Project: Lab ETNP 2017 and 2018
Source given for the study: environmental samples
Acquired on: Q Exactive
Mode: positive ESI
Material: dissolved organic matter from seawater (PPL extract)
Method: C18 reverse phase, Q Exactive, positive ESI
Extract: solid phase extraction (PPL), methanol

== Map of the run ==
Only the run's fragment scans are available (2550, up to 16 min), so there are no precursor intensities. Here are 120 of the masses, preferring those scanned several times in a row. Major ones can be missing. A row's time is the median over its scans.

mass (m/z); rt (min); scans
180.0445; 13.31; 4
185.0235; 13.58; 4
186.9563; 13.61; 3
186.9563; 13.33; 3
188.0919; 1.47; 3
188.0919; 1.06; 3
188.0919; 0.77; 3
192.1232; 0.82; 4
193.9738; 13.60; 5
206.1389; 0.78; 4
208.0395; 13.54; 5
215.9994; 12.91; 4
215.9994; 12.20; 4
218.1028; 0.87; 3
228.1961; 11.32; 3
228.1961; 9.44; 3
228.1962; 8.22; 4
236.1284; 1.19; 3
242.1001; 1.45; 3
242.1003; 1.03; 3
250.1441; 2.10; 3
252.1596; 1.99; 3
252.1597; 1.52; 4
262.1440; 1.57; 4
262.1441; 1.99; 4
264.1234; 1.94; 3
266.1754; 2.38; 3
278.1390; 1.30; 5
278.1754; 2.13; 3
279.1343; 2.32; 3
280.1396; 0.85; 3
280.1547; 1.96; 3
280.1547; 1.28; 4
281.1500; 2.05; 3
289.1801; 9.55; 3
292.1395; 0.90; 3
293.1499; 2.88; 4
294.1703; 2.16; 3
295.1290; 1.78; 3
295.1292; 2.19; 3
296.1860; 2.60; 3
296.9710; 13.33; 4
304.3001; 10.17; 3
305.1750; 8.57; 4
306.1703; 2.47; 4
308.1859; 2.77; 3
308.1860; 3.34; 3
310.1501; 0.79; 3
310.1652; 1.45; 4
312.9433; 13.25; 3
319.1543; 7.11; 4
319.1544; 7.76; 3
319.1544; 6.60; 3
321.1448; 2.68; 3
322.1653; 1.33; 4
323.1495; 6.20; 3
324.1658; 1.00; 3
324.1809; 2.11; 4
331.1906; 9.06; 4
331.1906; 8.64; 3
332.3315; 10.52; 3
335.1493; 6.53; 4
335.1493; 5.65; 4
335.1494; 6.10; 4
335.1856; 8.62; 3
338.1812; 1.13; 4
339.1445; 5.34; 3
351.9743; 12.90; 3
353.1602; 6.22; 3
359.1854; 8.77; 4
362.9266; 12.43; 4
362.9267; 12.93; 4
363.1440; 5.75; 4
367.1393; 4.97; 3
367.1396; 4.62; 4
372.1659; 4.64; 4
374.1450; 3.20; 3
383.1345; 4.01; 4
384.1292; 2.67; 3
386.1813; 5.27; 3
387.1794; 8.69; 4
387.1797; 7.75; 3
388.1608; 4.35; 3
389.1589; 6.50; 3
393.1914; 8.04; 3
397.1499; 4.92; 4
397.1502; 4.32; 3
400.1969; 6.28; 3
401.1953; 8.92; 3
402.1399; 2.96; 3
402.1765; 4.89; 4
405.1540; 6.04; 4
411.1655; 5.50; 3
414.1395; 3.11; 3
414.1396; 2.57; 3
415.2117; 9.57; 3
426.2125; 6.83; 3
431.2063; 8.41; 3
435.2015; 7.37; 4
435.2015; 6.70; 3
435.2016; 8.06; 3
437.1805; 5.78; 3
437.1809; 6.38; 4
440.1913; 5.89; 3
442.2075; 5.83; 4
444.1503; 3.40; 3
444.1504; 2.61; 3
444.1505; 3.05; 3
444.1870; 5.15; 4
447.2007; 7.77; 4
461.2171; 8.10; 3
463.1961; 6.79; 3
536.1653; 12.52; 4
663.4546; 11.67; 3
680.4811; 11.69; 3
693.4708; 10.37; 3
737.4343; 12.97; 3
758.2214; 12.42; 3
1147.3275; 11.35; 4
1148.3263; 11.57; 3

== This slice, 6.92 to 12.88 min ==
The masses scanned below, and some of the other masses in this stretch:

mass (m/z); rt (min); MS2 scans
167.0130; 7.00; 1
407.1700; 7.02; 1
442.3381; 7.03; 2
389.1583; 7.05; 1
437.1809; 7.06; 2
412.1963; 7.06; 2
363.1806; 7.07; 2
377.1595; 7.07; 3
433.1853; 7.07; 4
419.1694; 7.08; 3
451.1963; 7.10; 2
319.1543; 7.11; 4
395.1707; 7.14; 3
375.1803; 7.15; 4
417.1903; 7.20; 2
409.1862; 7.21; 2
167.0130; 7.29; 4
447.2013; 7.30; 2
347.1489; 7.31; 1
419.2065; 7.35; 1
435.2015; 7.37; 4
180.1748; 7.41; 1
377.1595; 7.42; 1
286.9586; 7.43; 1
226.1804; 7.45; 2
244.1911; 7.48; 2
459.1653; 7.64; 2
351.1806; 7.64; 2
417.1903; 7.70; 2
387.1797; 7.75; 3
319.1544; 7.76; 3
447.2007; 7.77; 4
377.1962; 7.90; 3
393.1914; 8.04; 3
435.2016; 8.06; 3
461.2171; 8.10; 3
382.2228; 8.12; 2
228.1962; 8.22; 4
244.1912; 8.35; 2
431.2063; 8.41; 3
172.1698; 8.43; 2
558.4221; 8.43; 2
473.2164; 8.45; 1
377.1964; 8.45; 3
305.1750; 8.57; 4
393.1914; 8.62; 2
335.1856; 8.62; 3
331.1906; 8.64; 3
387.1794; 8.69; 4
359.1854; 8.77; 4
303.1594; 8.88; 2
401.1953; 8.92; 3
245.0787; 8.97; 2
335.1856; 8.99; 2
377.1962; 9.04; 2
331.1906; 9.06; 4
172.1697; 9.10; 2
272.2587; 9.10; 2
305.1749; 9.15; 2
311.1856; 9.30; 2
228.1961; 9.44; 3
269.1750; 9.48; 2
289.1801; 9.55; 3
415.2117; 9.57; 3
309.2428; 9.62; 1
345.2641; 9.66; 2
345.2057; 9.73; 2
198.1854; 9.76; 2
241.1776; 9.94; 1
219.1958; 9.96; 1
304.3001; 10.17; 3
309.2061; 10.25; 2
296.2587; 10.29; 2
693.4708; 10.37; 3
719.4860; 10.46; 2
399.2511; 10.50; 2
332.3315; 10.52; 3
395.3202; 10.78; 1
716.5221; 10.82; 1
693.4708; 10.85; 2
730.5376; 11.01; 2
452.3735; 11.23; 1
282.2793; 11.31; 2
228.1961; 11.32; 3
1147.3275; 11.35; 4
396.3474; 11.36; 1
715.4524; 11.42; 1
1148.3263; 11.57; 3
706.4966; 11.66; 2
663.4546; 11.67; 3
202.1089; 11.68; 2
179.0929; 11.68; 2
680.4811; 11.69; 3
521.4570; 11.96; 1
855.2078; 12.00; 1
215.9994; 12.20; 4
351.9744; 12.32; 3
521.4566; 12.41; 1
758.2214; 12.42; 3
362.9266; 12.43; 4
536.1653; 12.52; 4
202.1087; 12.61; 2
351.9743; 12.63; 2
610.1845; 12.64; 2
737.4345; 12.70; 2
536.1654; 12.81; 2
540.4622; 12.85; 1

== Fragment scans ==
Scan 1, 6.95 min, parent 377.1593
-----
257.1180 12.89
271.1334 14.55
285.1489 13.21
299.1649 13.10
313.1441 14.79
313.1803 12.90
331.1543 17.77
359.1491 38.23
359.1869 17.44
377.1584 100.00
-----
Composition C20H25O7+; not identified further. (p = 1.00).
Assigned peaks:
  377.1584 C20H25O7+ precursor
  359.1491 C20H23O6+ (H2O lost)
  331.1543 C19H23O5+ (CH2O2 lost)
  313.1441 C19H21O4+ (CH2O2 + H2O lost)
  299.1649 C19H23O3+ (CH2O4 lost)
  285.1489 C18H21O3+ (C2H4O4 lost)
  271.1334 C17H19O3+
  257.1180 C16H17O3+

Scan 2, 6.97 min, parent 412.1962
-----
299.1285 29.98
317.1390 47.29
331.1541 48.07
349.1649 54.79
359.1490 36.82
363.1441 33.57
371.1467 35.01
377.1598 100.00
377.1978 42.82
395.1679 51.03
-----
C20H30NO8+; most likely C20H26O8 as [M+NH4]+. No structure assigned. (p = 0.98).
Assigned peaks:
  377.1598 C20H25O7+ (H2O + NH3 lost)
  363.1441 C19H23O7+
  359.1490 C20H23O6+ (2 H2O + NH3 lost)
  349.1649 C19H25O6+ (CH5NO2 lost)
  331.1541 C19H23O5+
  317.1390 C18H21O5+
  299.1285 C18H19O4+

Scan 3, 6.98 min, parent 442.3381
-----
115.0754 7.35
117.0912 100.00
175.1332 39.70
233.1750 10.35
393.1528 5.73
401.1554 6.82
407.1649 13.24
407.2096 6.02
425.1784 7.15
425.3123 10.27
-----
Tentatively PPG (7), CC(O)COC(C)COC(C)COC(C)COC(C)COC(C)COC(C)CO or a related isomer (C21H44O8, [M+NH4]+). (p = 0.52). Likely class: Organooxygen compounds. A better scan would help confirm this.
Assigned peaks:
  425.3123 C21H45O8+ (NH3 lost)
  233.1750 C12H25O4+
  175.1332 C9H19O3+
  117.0912 C6H13O2+
  115.0754 C6H11O2+
Ranked candidates for C21H44O8 [M+NH4]+:
  PPG (7), CC(O)COC(C)COC(C)COC(C)COC(C)COC(C)COC(C)CO 23%
  OCCCOCCCOCCCOCCCOCCCOCCCOCCCO 5%
  something else 72%

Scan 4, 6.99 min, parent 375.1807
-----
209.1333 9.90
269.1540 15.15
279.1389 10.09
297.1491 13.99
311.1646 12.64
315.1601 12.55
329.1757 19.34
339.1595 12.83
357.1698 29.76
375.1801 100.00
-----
Composition C21H27O6+; not identified further. (p = 1.00).
Assigned peaks:
  375.1801 C21H27O6+ precursor
  357.1698 C21H25O5+ (H2O lost)
  339.1595 C21H23O4+ (2 H2O lost)
  329.1757 C20H25O4+ (CH2O2 lost)
  315.1601 C19H23O4+ (C2H4O2 lost)
  311.1646 C20H23O3+ (CH2O2 + H2O lost)
  297.1491 C19H21O3+ (C2H6O3 lost)
  279.1389 C19H19O2+
  269.1540 C18H21O2+
  209.1333 C16H17+

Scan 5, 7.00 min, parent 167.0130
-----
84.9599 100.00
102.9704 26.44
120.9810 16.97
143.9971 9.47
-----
Reads as inorganic or metal-containing ion. (p = 0.80)

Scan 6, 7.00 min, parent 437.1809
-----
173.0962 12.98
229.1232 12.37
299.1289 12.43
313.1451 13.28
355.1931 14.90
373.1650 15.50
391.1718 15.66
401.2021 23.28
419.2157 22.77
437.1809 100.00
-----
Best ion formula, uncertain: C22H29O9+. (p = 0.80).
Assigned peaks:
  437.1809 C22H29O9+ precursor
  373.1650 C21H25O6+ (CH2O2 + H2O lost)
  299.1289 C18H19O4+
  229.1232 C15H17O2+
  173.0962 C12H13O+
Ranked candidates for C22H28O9 [M+H]+:
  holocanthone, CC(=O)OC1C(=O)OC2CC3C(C)=CC(=O)C(O)C3(C)C3C4(O)OCC23C1C(C)C4O 13%
  something else 87%

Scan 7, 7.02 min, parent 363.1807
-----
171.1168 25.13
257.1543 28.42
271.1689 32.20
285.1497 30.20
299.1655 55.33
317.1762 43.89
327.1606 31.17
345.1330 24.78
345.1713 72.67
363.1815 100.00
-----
C20H27O6+; most likely C20H26O6 as [M+H]+. No structure assigned. (p = 0.92).
Assigned peaks:
  363.1815 C20H27O6+ precursor
  299.1655 C19H23O3+ (CH2O2 + H2O lost)
  285.1497 C18H21O3+ (C2H6O3 lost)
  271.1689 C18H23O2+ (C2H4O4 lost)
  257.1543 C17H21O2+
  171.1168 C13H15+

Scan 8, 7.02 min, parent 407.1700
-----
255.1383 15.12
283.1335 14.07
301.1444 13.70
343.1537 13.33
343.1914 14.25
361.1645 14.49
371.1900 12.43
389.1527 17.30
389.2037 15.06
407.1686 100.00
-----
Composition C21H27O8+; not identified further. A better scan would help confirm this. (p = 0.94).
Assigned peaks:
  407.1686 C21H27O8+ precursor
  361.1645 C20H25O6+ (CH2O2 lost)
  343.1537 C20H23O5+ (CH2O2 + H2O lost)
  301.1444 C18H21O4+
  283.1335 C18H19O3+
  255.1383 C17H19O2+

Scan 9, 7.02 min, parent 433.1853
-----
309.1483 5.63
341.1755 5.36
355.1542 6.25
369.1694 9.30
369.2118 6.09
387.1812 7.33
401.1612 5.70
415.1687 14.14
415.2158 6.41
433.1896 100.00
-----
Losses from the precursor: CH2O2 + H2O to 369.1694.

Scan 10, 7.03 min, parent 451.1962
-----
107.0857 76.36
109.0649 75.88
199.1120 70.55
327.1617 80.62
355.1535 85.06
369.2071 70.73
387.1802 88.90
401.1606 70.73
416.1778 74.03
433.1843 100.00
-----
C23H31O9+; most likely C23H30O9 as [M+H]+. No structure assigned. A better scan would help confirm this. (p = 0.74).
Assigned peaks:
  401.1606 C22H25O7+
  387.1802 C22H27O6+ (CH2O2 + H2O lost)
  355.1535 C21H23O5+
  199.1120 C14H15O+
  109.0649 C7H9O+
  107.0857 C8H11+

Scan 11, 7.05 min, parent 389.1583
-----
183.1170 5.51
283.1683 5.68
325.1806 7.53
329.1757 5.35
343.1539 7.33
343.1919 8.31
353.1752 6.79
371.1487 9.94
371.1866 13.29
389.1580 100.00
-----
Best ion formula, uncertain: C19H26NaO7+. (p = 0.74).
Assigned peaks:
  389.1580 C19H26NaO7+ precursor
  283.1683 C17H24NaO2+
  183.1170 C14H15+

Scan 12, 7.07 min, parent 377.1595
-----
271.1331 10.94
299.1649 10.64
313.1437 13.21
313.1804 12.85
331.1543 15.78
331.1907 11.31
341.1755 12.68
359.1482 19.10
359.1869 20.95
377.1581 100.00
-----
Composition C20H25O7+; not identified further. (p = 1.00).
Assigned peaks:
  377.1581 C20H25O7+ precursor
  331.1543 C19H23O5+ (CH2O2 lost)
  313.1437 C19H21O4+ (CH2O2 + H2O lost)
  299.1649 C19H23O3+ (CH2O4 lost)
  271.1331 C17H19O3+

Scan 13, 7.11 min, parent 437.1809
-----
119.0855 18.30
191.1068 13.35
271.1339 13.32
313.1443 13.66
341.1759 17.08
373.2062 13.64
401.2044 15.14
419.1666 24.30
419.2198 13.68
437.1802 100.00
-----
C22H29O9+; most likely C22H28O9 as [M+H]+. No structure assigned. (p = 0.72).
Assigned peaks:
  437.1802 C22H29O9+ precursor
  341.1759 C21H25O4+ (CH4O5 lost)
  313.1443 C19H21O4+
  271.1339 C17H19O3+
  191.1068 C12H15O2+
  119.0855 C9H11+
Ranked candidates for C22H28O9 [M+H]+:
  holocanthone, CC(=O)OC1C(=O)OC2CC3C(C)=CC(=O)C(O)C3(C)C3C4(O)OCC23C1C(C)C4O 20%
  something else 80%

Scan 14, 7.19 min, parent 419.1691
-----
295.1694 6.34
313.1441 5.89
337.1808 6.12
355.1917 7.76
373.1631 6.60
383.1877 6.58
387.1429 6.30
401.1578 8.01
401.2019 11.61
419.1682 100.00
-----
Best ion formula, uncertain: C22H27O8+. A better scan would help confirm this. (p = 0.78).
Assigned peaks:
  419.1682 C22H27O8+ precursor
  313.1441 C19H21O4+
  295.1694 C20H23O2+

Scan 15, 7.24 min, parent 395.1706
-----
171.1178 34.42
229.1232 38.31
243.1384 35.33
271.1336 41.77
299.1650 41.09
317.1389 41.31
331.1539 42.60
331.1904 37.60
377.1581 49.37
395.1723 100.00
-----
C20H27O8+; most likely C20H26O8 as [M+H]+. No structure assigned. (p = 0.95).
Assigned peaks:
  395.1723 C20H27O8+ precursor
  331.1539 C19H23O5+ (CH2O2 + H2O lost)
  317.1389 C18H21O5+ (C2H6O3 lost)
  299.1650 C19H23O3+ (CH4O5 lost)
  271.1336 C17H19O3+
  243.1384 C16H19O2+
  229.1232 C15H17O2+
  171.1178 C13H15+

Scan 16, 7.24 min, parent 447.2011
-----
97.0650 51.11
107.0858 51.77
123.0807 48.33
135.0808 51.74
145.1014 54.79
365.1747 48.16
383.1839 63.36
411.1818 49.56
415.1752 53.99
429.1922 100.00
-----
Best ion formula, uncertain: C24H31O8+. (p = 0.81).
Assigned peaks:
  429.1922 C24H29O7+ (H2O lost)
  415.1752 C23H27O7+ (CH4O lost)
  411.1818 C24H27O6+ (2 H2O lost)
  365.1747 C23H25O4+
  145.1014 C11H13+
  135.0808 C9H11O+
  123.0807 C8H11O+
  107.0858 C8H11+
  97.0650 C6H9O+

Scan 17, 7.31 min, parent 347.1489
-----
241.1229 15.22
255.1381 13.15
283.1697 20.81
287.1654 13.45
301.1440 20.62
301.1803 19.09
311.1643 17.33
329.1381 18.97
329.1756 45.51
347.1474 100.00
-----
C19H23O6+; most likely C19H22O6 as [M+H]+. No structure assigned. (p = 0.92).
Assigned peaks:
  347.1474 C19H23O6+ precursor
  329.1381 C19H21O5+ (H2O lost)
  301.1440 C18H21O4+ (CH2O2 lost)
  255.1381 C17H19O2+ (C2H4O4 lost)
  241.1229 C16H17O2+

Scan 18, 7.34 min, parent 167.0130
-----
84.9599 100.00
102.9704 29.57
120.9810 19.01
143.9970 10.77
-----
Reads as inorganic or metal-containing ion. (p = 0.80)

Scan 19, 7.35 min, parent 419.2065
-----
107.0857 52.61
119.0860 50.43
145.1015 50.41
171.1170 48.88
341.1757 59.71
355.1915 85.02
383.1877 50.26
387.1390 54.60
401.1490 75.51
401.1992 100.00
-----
Best ion formula, uncertain: C23H31O7+. (p = 0.79).
Assigned peaks:
  355.1915 C22H27O4+ (CH2O2 + H2O lost)
  341.1757 C21H25O4+ (C2H6O3 lost)
  171.1170 C13H15+
  145.1015 C11H13+
  119.0860 C9H11+
  107.0857 C8H11+

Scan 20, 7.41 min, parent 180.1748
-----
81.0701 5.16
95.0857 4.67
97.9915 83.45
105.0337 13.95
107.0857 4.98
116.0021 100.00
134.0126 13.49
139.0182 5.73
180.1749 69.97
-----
Composition C12H22N+; not identified further. A better scan would help confirm this. Much of the strong signal is not assigned to this ion.

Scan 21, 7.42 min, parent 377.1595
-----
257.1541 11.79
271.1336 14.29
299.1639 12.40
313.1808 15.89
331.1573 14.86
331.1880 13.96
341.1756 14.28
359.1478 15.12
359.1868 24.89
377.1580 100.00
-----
Composition C20H25O7+; not identified further. (p = 1.00).
Assigned peaks:
  377.1580 C20H25O7+ precursor
  299.1639 C19H23O3+ (CH2O4 lost)
  271.1336 C17H19O3+
  257.1541 C17H21O2+

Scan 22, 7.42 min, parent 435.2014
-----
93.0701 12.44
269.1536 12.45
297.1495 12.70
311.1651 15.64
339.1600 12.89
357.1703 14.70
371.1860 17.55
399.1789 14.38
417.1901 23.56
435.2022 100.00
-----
C23H31O8+; most likely C23H30O8 as [M+H]+. No structure assigned. A better scan would help confirm this. (p = 0.77).
Assigned peaks:
  435.2022 C23H31O8+ precursor
  371.1860 C22H27O5+ (CH2O2 + H2O lost)
  357.1703 C21H25O5+ (C2H6O3 lost)
  339.1600 C21H23O4+
  311.1651 C20H23O3+
  297.1495 C19H21O3+
  269.1536 C18H21O2+
  93.0701 C7H9+

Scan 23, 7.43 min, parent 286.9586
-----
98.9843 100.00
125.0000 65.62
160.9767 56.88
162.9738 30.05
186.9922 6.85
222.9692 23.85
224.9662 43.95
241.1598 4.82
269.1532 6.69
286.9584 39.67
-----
[M+H]+ of C6H12Cl3O4P, probably Tris(2-chloroethyl) phosphate, O=P(OCCCl)(OCCCl)OCCCl. The selected precursor is its M+2 isotope peak. (p = 0.77)

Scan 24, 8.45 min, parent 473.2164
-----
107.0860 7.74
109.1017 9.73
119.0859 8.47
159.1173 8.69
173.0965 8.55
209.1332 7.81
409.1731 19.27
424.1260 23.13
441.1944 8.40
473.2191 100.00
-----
By mass alone: 159.1173 C12H15+, 119.0859 C9H11+, 109.1017 C8H13+, 107.0860 C8H11+.

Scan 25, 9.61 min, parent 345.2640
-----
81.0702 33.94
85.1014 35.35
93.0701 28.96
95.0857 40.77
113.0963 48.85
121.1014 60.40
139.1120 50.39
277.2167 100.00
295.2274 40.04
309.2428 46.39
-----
A weak lead: FA 18:1;O3 methyl ester, C19H36O5, [M+H]+. (p = 0.54).
Assigned peaks:
  309.2428 C19H33O3+ (2 H2O lost)
  295.2274 C18H31O3+
  277.2167 C18H29O2+
  139.1120 C9H15O+
  121.1014 C9H13+
  113.0963 C7H13O+
  95.0857 C7H11+
  93.0701 C7H9+
  85.1014 C6H13+
  81.0702 C6H9+

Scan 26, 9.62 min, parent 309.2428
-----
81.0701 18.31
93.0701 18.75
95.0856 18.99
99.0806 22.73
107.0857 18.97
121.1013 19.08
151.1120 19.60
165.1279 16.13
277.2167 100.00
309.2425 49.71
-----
Comes out with scan 25, and together they fit one molecule, C19H36O5, as [M+H]+ there and [M+H-2H2O]+ here. The ion is then C19H33O3+.
Assigned peaks:
  309.2425 C19H33O3+ precursor
  277.2167 C18H29O2+ (CH4O lost)
  165.1279 C11H17O+
  151.1120 C10H15O+
  121.1013 C9H13+
  107.0857 C8H11+
  99.0806 C6H11O+
  95.0856 C7H11+
  93.0701 C7H9+
  81.0701 C6H9+

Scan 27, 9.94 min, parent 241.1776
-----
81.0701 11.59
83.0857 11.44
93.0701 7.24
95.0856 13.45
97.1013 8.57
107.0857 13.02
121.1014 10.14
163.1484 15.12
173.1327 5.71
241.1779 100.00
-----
C12H26NaO3+; most likely C12H26O3 as [M+Na]+. No structure assigned. (p = 0.92). Likely class: Organooxygen compounds. This ion alone may not settle the call.
Assigned peaks:
  241.1779 C12H26NaO3+ precursor
  163.1484 C12H19+
  121.1014 C9H13+
  107.0857 C8H11+
  97.1013 C7H13+
  95.0856 C7H11+
  93.0701 C7H9+
  83.0857 C6H11+
  81.0701 C6H9+

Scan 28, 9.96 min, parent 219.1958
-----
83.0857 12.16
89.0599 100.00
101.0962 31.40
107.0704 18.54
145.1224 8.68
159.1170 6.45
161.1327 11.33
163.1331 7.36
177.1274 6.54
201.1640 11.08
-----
Elutes with scan 27, and the two masses fit one molecule, C12H26O3, as [M+Na]+ there and [M+H]+ here. Tentatively 1-[2-(2-butoxyethoxy)ethoxy]butane, CCCCOCCOCCOCCCC or a related isomer (C12H26O3, [M+H]+). (p = 0.51). Likely class: Organooxygen compounds.
Assigned peaks:
  163.1331 C8H19O3+ (C4H8 lost)
  145.1224 C8H17O2+ (C4H10O lost)
  107.0704 C4H11O3+
  101.0962 C6H13O+
  83.0857 C6H11+

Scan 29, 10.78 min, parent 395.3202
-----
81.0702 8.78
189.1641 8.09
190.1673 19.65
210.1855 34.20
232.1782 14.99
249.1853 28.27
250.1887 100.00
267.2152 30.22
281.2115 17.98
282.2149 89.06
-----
By mass alone: 81.0702 C6H9+.

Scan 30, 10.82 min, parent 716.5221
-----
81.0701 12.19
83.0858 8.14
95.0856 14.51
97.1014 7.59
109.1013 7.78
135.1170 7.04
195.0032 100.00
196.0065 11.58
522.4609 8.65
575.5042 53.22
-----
Fragments are those of a phosphatidylethanolamine. Mass fits PE 34:2, C39H74NO8P, as [M+H]+.
Assigned peaks:
  575.5042 C37H67O4+
  135.1170 C10H15+
  109.1013 C8H13+
  97.1014 C7H13+
  95.0856 C7H11+
  83.0858 C6H11+
  81.0701 C6H9+

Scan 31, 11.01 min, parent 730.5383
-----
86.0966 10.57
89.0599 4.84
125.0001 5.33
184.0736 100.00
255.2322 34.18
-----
Level 3: PC 32:2 | C40H76NO8P | [M+H]+.
Assigned peaks:
  255.2322 C16H31O2+
  184.0736 C5H15NO4P+
  125.0001 C2H6O4P+
  86.0966 C5H12N+

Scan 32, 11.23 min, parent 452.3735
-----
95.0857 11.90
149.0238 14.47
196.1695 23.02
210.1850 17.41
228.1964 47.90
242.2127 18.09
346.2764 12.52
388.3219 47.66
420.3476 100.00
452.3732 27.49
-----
Composition C27H50NO4+; not identified further. (p = 0.98).
Assigned peaks:
  452.3732 C27H50NO4+ precursor
  420.3476 C26H46NO3+ (CH4O lost)
  388.3219 C25H42NO2+
  242.2127 C14H28NO2+
  228.1964 C13H26NO2+
  210.1850 C13H24NO+
  196.1695 C12H22NO+
  149.0238 C8H5O3+
  95.0857 C7H11+

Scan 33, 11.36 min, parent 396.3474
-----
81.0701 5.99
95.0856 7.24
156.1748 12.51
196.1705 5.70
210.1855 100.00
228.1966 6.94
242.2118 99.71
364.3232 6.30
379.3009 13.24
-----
Composition C24H46NO3+; not identified further. (p = 0.98).
Assigned peaks:
  242.2118 C14H28NO2+
  228.1966 C13H26NO2+
  210.1855 C13H24NO+
  196.1705 C12H22NO+
  156.1748 C10H22N+
  95.0856 C7H11+
  81.0701 C6H9+

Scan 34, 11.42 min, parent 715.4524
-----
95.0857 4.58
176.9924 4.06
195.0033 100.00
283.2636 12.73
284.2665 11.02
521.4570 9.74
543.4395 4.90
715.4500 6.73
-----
Best ion formula, uncertain: C36H69NaO10P+.
Assigned peaks:
  715.4500 C36H69NaO10P+ precursor
  543.4395 C33H60NaO4+
  521.4570 C33H61O4+
  283.2636 C18H35O2+
  195.0033 C3H9NaO6P+
  176.9924 C3H7NaO5P+
  95.0857 C7H11+

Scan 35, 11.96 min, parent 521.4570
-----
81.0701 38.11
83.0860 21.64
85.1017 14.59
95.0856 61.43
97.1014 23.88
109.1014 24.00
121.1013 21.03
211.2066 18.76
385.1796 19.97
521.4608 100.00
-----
Candidate ion formulas, none certain: C33H61O4+ 0.81. Assuming C33H61O4+: fragment formulas: 211.2066 C14H27O+, 121.1013 C9H13+, 109.1014 C8H13+, 97.1014 C7H13+, 95.0856 C7H11+, 85.1017 C6H13+, 83.0860 C6H11+, 81.0701 C6H9+.

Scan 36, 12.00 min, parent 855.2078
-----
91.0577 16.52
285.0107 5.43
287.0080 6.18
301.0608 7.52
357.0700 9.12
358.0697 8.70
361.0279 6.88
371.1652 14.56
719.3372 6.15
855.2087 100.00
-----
No annotation.

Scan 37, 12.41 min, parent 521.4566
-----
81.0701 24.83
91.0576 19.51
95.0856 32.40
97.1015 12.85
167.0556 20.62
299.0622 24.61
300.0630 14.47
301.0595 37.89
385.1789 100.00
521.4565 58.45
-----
Composition C33H61O4+; not identified further. A better scan would help confirm this. Much of the strong signal is not assigned to this ion.

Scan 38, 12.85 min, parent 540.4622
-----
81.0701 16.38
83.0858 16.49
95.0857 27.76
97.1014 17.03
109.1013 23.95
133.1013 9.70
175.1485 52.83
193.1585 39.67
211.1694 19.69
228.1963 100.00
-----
Best ion formula, uncertain: C32H62NO5+. (p = 0.76).
Assigned peaks:
  228.1963 C13H26NO2+
  211.1694 C13H23O2+
  193.1585 C13H21O+
  175.1485 C13H19+
  133.1013 C10H13+
  109.1013 C8H13+
  97.1014 C7H13+
  95.0857 C7H11+
  83.0858 C6H11+
  81.0701 C6H9+

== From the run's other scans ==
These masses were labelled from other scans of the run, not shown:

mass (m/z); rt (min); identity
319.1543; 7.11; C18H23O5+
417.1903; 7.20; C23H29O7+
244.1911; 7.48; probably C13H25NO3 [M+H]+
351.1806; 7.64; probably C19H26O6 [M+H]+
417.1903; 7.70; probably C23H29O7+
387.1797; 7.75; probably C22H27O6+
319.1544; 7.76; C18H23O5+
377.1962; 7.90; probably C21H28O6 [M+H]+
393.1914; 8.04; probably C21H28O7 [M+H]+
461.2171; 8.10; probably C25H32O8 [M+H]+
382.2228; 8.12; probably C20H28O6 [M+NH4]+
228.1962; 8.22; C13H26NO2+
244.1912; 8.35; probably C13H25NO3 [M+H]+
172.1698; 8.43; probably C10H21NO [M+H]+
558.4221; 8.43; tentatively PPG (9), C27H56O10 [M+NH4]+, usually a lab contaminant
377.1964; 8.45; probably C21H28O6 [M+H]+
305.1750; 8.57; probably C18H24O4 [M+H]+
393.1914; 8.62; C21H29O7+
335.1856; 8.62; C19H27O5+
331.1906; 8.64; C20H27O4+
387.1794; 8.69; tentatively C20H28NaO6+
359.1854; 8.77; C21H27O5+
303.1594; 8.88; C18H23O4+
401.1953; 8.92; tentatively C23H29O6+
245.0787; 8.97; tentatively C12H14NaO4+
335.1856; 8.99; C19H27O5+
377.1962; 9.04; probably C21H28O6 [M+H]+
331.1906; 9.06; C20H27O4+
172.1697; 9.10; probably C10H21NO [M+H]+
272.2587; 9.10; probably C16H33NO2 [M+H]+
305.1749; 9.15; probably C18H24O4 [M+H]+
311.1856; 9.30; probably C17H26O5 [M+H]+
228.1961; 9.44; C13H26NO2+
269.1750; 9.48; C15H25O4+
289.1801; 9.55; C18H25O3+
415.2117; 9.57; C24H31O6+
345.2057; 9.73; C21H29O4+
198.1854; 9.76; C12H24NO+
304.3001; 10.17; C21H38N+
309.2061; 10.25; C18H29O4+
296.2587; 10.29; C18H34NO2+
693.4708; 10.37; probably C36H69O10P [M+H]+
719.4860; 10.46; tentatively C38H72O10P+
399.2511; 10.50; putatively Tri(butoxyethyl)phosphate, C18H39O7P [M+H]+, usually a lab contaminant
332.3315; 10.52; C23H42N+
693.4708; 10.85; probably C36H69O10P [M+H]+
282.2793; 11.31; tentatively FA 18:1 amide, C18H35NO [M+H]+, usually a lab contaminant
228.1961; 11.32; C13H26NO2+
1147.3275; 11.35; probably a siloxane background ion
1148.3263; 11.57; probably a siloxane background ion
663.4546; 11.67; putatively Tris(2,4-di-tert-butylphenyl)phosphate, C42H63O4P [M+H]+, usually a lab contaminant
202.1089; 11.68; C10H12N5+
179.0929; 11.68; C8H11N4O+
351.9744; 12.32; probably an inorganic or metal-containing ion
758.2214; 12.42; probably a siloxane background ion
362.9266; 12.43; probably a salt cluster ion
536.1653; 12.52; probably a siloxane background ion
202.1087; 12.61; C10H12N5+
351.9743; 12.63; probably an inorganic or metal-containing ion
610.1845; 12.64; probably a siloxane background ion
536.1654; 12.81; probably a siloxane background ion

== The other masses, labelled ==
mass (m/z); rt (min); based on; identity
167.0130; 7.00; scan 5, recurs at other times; probably an inorganic or metal-containing ion (perhaps background, or a peak's tail)
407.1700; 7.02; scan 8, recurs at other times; probably C21H27O8+ (perhaps background, or a peak's tail)
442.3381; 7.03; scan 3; tentatively PPG (7) or an isomer, C21H44O8 [M+NH4]+, usually a lab contaminant
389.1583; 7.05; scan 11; tentatively C19H26NaO7+
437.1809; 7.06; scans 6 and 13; probably C22H28O9 [M+H]+
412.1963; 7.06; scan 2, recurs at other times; probably C20H26O8 [M+NH4]+ (perhaps background, or a peak's tail)
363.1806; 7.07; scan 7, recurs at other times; probably C20H26O6 [M+H]+ (perhaps background, or a peak's tail)
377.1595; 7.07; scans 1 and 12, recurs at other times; C20H25O7+ (perhaps background, or a peak's tail)
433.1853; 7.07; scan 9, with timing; probably [M+H-H2O]+ of the molecule that gives 451.1963 (C23H30O9)
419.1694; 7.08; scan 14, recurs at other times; tentatively C22H27O8+ (perhaps background, or a peak's tail)
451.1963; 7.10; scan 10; probably C23H30O9 [M+H]+
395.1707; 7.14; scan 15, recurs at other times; probably C20H26O8 [M+H]+ (perhaps background, or a peak's tail)
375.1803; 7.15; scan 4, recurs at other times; C21H27O6+ (perhaps background, or a peak's tail)
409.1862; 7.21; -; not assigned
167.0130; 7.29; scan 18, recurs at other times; probably an inorganic or metal-containing ion (perhaps background, or a peak's tail)
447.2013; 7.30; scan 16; tentatively C24H31O8+
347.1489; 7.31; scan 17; probably C19H22O6 [M+H]+
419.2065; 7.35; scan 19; tentatively C23H31O7+
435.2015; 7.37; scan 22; probably C23H30O8 [M+H]+
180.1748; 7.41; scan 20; probably C12H22N+ (the spectrum may be mixed)
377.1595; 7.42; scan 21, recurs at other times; C20H25O7+ (perhaps background, or a peak's tail)
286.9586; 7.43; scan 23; perhaps an isotope peak of C6H13Cl3O4P+
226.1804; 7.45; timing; probably [M+H-H2O]+ of the molecule that gives 244.1911 (C13H25NO3)
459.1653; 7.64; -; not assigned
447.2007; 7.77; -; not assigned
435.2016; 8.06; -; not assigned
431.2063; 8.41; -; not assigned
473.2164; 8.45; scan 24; not assigned
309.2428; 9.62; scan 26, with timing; probably [M+H-2H2O]+ of the molecule that gives 345.2641 (tentatively FA 18:1;O3 methyl ester)
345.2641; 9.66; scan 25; tentatively FA 18:1;O3 methyl ester, C19H36O5 [M+H]+
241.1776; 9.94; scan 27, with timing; probably [M+Na]+ of the molecule that gives 219.1958 (tentatively 1-[2-(2-butoxyethoxy)ethoxy]butane or an isomer), usually a lab contaminant
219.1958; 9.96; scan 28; tentatively 1-[2-(2-butoxyethoxy)ethoxy]butane or an isomer, C12H26O3 [M+H]+, usually a lab contaminant
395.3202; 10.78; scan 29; not assigned
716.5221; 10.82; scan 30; PE 34:2, C39H74NO8P [M+H]+
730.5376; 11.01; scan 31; PC 32:2, C40H76NO8P [M+H]+
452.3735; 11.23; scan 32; C27H50NO4+
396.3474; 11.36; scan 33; C24H46NO3+
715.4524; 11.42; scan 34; tentatively C36H69NaO10P+
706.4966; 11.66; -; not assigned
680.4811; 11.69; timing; probably [M+NH4]+ of the molecule that gives 663.4546 (putatively Tris(2,4-di-tert-butylphenyl)phosphate), usually a lab contaminant
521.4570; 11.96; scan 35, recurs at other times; not assigned (perhaps background, or a peak's tail)
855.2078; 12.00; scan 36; not assigned
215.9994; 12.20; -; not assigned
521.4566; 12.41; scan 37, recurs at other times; probably C33H61O4+ (the spectrum may be mixed) (perhaps background, or a peak's tail)
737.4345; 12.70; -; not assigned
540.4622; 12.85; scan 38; tentatively C32H62NO5+

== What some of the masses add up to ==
- At 7.10 min, 2 masses probably come from one molecule, C23H30O9: 451.1963 [M+H]+ and 433.1853 [M+H-H2O]+.
- At 7.48 min, 2 masses probably come from one molecule, C13H25NO3: 244.1911 [M+H]+ and 226.1804 [M+H-H2O]+.
- At 9.66 min, 2 masses probably come from one molecule, tentatively FA 18:1;O3 methyl ester (C19H36O5): 345.2641 [M+H]+ and 309.2428 [M+H-2H2O]+.
- At 9.96 min, 2 masses probably come from one molecule, tentatively 1-[2-(2-butoxyethoxy)ethoxy]butane or an isomer (C12H26O3), usually a lab contaminant: 219.1958 [M+H]+ and 241.1776 [M+Na]+.
- At 11.67 min, 2 masses probably come from one molecule, putatively Tris(2,4-di-tert-butylphenyl)phosphate (C42H63O4P), usually a lab contaminant: 663.4546 [M+H]+ and 680.4811 [M+NH4]+.